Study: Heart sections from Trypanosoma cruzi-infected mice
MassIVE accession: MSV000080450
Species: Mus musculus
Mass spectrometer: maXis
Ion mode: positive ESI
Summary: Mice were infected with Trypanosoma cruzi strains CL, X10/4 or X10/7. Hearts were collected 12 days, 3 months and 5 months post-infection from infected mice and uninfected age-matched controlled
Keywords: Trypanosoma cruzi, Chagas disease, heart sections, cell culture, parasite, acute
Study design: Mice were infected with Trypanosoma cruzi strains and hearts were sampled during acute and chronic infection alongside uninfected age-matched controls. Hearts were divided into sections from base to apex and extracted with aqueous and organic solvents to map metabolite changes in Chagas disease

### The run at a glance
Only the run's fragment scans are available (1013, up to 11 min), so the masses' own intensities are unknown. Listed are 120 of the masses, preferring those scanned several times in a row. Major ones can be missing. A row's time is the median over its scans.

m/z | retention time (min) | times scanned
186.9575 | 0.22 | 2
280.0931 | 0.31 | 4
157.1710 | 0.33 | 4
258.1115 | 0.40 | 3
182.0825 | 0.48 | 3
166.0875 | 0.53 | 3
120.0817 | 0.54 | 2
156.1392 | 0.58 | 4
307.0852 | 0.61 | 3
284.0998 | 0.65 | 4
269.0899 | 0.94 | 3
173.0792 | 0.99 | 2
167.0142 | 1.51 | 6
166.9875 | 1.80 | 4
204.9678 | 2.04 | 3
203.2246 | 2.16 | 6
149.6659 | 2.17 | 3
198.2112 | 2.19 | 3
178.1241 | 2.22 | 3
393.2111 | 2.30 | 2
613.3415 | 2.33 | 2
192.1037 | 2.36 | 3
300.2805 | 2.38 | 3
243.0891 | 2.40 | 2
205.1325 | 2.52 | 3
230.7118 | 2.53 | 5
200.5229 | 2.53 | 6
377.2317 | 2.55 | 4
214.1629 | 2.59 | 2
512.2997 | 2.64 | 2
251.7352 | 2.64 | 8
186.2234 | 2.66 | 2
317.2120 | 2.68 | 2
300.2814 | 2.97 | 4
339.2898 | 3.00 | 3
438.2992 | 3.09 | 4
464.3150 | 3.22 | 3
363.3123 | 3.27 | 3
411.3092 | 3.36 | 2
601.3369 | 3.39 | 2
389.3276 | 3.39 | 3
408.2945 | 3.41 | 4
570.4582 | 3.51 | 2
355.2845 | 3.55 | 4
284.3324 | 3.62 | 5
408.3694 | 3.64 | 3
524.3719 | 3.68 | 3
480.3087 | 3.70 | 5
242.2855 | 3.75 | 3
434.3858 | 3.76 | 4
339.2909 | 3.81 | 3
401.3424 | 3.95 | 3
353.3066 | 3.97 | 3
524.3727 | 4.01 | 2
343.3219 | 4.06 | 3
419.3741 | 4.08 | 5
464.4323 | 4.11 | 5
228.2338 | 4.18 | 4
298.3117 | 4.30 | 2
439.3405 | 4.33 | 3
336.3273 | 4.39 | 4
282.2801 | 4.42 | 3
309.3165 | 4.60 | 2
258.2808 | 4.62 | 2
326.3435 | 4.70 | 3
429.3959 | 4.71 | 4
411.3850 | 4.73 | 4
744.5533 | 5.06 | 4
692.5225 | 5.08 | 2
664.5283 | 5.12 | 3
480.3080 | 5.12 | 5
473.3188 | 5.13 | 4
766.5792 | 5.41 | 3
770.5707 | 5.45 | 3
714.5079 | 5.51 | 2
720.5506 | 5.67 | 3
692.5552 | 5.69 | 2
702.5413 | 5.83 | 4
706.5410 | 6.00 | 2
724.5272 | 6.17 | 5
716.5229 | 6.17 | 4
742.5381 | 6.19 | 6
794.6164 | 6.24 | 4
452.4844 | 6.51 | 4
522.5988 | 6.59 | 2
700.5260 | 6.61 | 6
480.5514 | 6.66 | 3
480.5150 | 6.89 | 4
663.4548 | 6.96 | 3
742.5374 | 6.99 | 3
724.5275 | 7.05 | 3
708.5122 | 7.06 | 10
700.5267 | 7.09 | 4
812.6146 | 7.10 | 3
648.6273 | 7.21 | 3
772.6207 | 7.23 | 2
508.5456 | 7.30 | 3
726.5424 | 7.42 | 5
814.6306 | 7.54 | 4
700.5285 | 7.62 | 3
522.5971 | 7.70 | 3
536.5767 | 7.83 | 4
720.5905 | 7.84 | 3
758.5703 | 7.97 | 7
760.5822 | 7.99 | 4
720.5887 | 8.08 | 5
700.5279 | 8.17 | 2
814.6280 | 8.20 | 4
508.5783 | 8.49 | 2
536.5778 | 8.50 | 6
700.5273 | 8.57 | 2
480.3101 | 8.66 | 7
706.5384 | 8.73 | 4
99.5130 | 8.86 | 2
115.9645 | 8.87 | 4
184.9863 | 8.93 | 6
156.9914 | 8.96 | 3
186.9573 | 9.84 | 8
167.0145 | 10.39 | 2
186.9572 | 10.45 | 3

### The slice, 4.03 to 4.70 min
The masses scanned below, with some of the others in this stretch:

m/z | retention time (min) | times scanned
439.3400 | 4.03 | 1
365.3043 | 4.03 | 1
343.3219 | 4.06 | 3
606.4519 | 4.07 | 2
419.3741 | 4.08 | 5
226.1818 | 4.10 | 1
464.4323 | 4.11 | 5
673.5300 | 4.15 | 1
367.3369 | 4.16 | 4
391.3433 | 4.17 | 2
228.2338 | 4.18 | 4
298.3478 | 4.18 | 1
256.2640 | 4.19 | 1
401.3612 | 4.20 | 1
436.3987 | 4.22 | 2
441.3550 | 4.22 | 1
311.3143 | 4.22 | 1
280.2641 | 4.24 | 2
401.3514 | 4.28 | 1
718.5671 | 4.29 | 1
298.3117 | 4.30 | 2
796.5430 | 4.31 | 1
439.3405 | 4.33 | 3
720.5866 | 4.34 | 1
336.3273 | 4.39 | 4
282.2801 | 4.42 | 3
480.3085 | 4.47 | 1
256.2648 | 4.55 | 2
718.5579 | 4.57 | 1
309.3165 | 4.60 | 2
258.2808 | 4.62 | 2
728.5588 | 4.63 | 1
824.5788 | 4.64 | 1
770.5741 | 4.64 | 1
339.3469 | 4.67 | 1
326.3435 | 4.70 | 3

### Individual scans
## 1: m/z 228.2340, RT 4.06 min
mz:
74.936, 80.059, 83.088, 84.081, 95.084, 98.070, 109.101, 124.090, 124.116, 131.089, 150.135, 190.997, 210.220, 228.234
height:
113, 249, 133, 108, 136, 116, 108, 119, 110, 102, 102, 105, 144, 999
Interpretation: Best ion formula, uncertain: C14H30NO+. A better scan would help confirm this.

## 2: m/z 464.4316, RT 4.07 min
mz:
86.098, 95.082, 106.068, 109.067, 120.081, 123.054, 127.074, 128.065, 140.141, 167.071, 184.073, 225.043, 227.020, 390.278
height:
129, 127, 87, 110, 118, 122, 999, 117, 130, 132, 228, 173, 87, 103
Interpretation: Small ions: 86.098 C5H12N+. No confident formula. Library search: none.

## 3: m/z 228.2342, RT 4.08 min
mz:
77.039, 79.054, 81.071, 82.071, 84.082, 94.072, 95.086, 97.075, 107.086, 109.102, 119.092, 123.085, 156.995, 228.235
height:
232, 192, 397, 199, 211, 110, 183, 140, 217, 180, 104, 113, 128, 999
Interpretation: Best ion formula, uncertain: C14H30NO+. A better scan would help confirm this.

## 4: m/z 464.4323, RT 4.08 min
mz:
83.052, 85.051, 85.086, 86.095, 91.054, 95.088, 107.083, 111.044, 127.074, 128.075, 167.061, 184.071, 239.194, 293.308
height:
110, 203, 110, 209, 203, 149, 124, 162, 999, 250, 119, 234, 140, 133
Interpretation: Small ions: 86.095 C5H12N+. No confident formula. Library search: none.

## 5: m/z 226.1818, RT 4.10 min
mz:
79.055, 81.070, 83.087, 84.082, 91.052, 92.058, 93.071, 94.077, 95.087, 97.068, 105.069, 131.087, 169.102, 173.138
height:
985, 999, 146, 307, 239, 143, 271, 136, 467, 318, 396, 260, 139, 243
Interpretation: Best ion formula, uncertain: C13H24NO2+.

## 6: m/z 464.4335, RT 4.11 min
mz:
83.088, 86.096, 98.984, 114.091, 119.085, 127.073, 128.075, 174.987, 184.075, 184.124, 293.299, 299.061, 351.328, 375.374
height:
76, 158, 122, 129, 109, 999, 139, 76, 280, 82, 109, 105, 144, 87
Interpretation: Small ions: 86.096 C5H12N+. No confident formula. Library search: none.

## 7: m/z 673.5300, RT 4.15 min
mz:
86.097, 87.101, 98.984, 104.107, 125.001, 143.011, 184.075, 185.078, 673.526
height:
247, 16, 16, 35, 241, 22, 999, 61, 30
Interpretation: Level 3: SM 32:2;O2 | C37H73N2O6P | [M+H]+.

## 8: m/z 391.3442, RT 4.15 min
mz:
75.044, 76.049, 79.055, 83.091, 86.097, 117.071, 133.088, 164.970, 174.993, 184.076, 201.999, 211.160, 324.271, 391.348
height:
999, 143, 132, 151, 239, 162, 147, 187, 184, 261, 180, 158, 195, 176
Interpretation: Small ions: 86.097 C5H12N+, 79.055 C6H7+, 75.044 C3H7O2+. No confident formula. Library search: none.

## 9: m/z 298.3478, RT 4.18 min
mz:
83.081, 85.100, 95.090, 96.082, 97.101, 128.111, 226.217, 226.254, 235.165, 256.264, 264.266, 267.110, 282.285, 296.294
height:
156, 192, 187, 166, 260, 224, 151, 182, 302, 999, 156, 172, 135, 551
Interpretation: Best ion formula, uncertain: C20H44N+. A better scan would help confirm this.

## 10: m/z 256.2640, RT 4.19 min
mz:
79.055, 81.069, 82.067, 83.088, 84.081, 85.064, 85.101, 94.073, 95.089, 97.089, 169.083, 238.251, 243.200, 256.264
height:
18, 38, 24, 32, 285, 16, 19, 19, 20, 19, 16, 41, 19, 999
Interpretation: Best ion formula, uncertain: C16H34NO+.

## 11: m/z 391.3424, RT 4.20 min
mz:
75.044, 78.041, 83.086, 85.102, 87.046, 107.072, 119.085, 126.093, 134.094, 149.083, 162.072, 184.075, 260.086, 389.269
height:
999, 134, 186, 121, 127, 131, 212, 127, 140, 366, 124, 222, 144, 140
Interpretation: Small ions: 126.093 C7H12NO+, 85.102 C6H13+, 83.086 C6H11+, 75.044 C3H7O2+. No confident formula. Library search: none.

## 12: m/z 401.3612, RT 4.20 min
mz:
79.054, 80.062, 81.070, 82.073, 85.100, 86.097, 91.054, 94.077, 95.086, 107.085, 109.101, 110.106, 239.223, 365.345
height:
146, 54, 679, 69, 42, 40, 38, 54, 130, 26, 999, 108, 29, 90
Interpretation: Ion C24H49O4+, likely [M+H]+ of C24H48O4; structure open. Class: Fatty Acyls.

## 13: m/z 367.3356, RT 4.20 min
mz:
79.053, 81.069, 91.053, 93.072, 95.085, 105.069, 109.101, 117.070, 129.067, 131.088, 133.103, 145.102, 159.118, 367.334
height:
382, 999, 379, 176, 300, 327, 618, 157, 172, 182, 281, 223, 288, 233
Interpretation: Best ion formula, uncertain: C27H43+. Class: Steroids and steroid derivatives.
Candidates for C27H46O2 [M+H-2H2O]+, with the chance of each: 25-Hydroxycholesterol, CC(CCCC(C)(C)O)C1CCC2C3CC=C4CC(O)CCC4(C)C3CCC12C, p=0.07; cholest-5-ene-3beta,24-diol, CC(C)C(O)CCC(C)C1CCC2C3CC=C4CC(O)CCC4(C)C3CCC12C, p=0.06; 4beta-hydroxy-cholesterol (LMST01010014), CC(C)CCCC(C)C1CCC2C3CC=C4C(O)C(O)CCC4(C)C3CCC12C, p=0.05; other, p=0.82

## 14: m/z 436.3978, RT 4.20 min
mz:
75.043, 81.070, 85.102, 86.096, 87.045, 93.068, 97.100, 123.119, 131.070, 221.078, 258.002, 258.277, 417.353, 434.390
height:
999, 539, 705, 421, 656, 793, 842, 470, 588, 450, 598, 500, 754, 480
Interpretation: Small ions: 123.119 C9H15+, 97.100 C7H13+, 87.045 C4H7O2+, 85.102 C6H13+, 75.043 C3H7O2+. No confident formula. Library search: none.

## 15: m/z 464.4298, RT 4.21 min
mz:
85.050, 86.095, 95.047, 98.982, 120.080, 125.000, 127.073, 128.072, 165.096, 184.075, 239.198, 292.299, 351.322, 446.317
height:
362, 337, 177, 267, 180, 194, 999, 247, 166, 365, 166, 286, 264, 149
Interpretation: Small ions: 128.072 C6H10NO2+, 86.095 C5H12N+. No confident formula. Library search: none.

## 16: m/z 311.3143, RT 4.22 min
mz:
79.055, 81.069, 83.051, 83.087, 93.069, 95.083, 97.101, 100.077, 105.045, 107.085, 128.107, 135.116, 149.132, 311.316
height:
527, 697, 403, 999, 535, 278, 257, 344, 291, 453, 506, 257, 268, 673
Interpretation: Small ions: 97.101 C7H13+, 83.087 C6H11+, 79.055 C6H7+. No confident formula. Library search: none.

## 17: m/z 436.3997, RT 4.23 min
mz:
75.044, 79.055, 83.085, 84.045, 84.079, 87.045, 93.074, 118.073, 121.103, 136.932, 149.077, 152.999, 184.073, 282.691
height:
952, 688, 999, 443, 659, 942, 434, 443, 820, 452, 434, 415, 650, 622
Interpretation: Small ions: 87.045 C4H7O2+, 83.085 C6H11+, 75.044 C3H7O2+. No confident formula. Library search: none.

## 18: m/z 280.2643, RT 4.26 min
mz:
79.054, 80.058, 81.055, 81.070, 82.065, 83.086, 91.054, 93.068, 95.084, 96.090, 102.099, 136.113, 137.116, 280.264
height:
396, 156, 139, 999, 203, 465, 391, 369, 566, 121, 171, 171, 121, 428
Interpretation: The ion is C18H34NO+.

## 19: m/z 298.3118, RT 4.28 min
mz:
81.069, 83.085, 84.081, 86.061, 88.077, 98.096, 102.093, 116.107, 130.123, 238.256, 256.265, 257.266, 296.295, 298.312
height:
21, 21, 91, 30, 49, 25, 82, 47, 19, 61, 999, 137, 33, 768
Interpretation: Precursor loses C3H6 to 256.265. Ion C19H40NO+, likely [M+H]+ of C19H39NO; structure open.

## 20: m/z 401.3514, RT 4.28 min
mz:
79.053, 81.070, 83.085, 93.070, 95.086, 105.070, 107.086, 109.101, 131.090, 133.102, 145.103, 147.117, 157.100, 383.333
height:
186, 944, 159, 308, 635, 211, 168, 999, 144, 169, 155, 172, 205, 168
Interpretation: Small ions: 107.086 C8H11+, 83.085 C6H11+. Tentative formulas, best first: C26H45N2O+, score 0.43. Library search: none.

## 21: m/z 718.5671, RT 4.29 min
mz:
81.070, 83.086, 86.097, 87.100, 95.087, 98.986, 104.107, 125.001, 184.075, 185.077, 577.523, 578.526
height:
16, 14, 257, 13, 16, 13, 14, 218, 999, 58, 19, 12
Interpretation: Ion C40H81NO7P+, likely [M+H]+ of C40H80NO7P; structure open. Class: Glycerophospholipids.

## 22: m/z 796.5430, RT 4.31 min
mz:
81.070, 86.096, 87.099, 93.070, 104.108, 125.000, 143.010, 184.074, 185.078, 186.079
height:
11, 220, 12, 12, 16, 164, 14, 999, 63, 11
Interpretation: Ion C44H79NO9P+, likely [M+H]+ of C44H78NO9P; structure open. Class: Glycerophospholipids.

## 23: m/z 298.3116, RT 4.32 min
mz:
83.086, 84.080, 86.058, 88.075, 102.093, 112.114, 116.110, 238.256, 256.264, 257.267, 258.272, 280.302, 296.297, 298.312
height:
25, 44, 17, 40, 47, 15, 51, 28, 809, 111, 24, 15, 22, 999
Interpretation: Ion C19H40NO+, likely [M+H]+ of C19H39NO; structure open.

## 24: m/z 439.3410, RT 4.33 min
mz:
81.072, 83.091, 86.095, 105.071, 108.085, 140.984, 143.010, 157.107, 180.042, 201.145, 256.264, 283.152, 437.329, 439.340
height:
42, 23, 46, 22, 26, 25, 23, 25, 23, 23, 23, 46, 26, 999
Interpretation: Small ions: 86.095 C5H12N+, 81.072 C6H9+. No confident formula. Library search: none.

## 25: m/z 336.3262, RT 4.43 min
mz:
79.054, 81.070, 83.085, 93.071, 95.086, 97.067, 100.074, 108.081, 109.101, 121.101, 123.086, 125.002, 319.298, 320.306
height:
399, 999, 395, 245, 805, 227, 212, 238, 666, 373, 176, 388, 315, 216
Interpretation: Precursor loses NH3 to 319.298. The ion is C22H42NO+. A better scan would help confirm this.

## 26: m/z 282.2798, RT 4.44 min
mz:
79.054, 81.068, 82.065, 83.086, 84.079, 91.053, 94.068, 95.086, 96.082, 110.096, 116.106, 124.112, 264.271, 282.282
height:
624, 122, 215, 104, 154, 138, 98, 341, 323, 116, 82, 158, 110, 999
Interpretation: The ion is C18H36NO+.

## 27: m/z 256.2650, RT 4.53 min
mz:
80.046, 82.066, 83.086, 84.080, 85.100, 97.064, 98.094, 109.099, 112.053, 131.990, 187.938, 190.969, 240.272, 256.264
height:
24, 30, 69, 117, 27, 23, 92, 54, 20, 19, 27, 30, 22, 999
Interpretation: Best ion formula, uncertain: C16H34NO+. A better scan would help confirm this.

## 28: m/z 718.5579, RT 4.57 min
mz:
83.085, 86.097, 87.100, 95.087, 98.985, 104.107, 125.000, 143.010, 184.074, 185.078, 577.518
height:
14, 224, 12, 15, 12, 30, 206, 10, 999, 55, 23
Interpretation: Best ion formula, uncertain: C39H78N2O7P+.

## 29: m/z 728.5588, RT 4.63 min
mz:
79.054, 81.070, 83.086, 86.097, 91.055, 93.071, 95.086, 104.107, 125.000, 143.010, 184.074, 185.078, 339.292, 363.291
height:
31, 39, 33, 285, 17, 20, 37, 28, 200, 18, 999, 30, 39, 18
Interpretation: Best ion formula, uncertain: C41H79NO7P+. Class: Glycerophospholipids.

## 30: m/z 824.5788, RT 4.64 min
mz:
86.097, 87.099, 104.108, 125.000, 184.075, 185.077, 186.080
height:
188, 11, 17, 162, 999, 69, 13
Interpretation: [M+H]+ of PC 38:5;O, C46H82NO9P.

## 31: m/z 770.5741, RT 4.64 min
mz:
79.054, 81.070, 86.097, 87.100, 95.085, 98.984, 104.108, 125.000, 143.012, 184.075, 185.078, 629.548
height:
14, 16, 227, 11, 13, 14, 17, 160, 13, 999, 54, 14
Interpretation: The ion is C43H81NO8P+. Class: Glycerophospholipids.

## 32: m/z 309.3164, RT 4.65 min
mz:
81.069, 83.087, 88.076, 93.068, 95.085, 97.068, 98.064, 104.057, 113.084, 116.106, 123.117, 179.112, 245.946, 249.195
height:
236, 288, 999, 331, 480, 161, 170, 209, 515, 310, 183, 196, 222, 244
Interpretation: Small ions: 88.076 C4H10NO+, 83.087 C6H11+. No confident formula. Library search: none.

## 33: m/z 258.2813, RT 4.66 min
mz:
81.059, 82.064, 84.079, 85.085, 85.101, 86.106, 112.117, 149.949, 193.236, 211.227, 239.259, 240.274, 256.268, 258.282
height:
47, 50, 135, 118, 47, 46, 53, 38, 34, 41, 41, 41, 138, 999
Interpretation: Small ions: 85.101 C6H13+. No confident formula. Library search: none.

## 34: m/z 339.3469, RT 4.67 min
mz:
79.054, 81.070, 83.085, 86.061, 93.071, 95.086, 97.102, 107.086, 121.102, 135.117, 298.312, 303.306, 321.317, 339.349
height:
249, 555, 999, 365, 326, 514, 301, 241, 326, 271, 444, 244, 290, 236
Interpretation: Small ions: 121.102 C9H13+, 97.102 C7H13+, 93.071 C7H9+, 83.085 C6H11+. Tentative formulas, best first: C20H43N4+, score 0.79. Top candidate: [M+H]+ of C20H42N4. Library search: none.

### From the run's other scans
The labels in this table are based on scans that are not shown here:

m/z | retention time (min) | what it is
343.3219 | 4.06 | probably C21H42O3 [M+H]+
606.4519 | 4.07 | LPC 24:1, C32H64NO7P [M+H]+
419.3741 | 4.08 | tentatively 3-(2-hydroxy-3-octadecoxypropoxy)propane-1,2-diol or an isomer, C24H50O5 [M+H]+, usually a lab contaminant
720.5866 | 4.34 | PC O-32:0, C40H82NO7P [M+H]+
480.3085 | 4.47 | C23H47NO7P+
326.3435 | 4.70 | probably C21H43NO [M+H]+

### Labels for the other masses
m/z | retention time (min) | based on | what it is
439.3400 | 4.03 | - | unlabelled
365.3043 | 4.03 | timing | probably [M+Na]+ of the molecule that gives 343.3219 (C21H42O3)
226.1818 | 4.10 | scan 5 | tentatively C13H24NO2+
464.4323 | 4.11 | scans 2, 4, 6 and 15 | unlabelled
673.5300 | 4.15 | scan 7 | SM 32:2;O2, C37H73N2O6P [M+H]+
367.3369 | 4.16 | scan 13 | tentatively C27H43+
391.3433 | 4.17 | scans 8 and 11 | unlabelled
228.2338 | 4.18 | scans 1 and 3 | tentatively C14H30NO+
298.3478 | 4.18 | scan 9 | tentatively C20H44N+
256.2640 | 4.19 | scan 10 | tentatively C16H34NO+
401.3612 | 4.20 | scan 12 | probably C24H48O4 [M+H]+
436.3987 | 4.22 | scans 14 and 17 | unlabelled
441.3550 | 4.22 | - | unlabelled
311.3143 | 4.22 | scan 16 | unlabelled
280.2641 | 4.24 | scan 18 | C18H34NO+
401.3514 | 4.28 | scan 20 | unlabelled
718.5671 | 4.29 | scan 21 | probably C40H80NO7P [M+H]+
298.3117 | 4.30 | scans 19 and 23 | probably C19H39NO [M+H]+
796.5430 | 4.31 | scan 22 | probably C44H78NO9P [M+H]+
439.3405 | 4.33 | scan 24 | unlabelled
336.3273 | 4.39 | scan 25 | probably C22H42NO+
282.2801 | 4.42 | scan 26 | C18H36NO+
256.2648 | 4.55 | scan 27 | tentatively C16H34NO+
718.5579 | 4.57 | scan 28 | perhaps an isotope peak of C39H78N2O7P+
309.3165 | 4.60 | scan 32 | unlabelled
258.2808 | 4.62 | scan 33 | unlabelled
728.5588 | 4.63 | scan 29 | tentatively C41H79NO7P+
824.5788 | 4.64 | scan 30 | PC 38:5;O, C46H82NO9P [M+H]+
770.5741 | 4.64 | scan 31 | C43H81NO8P+
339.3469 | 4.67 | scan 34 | unlabelled

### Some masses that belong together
- At 4.06 min, 2 masses probably come from one molecule, C21H42O3: 343.3219 [M+H]+ and 365.3043 [M+Na]+.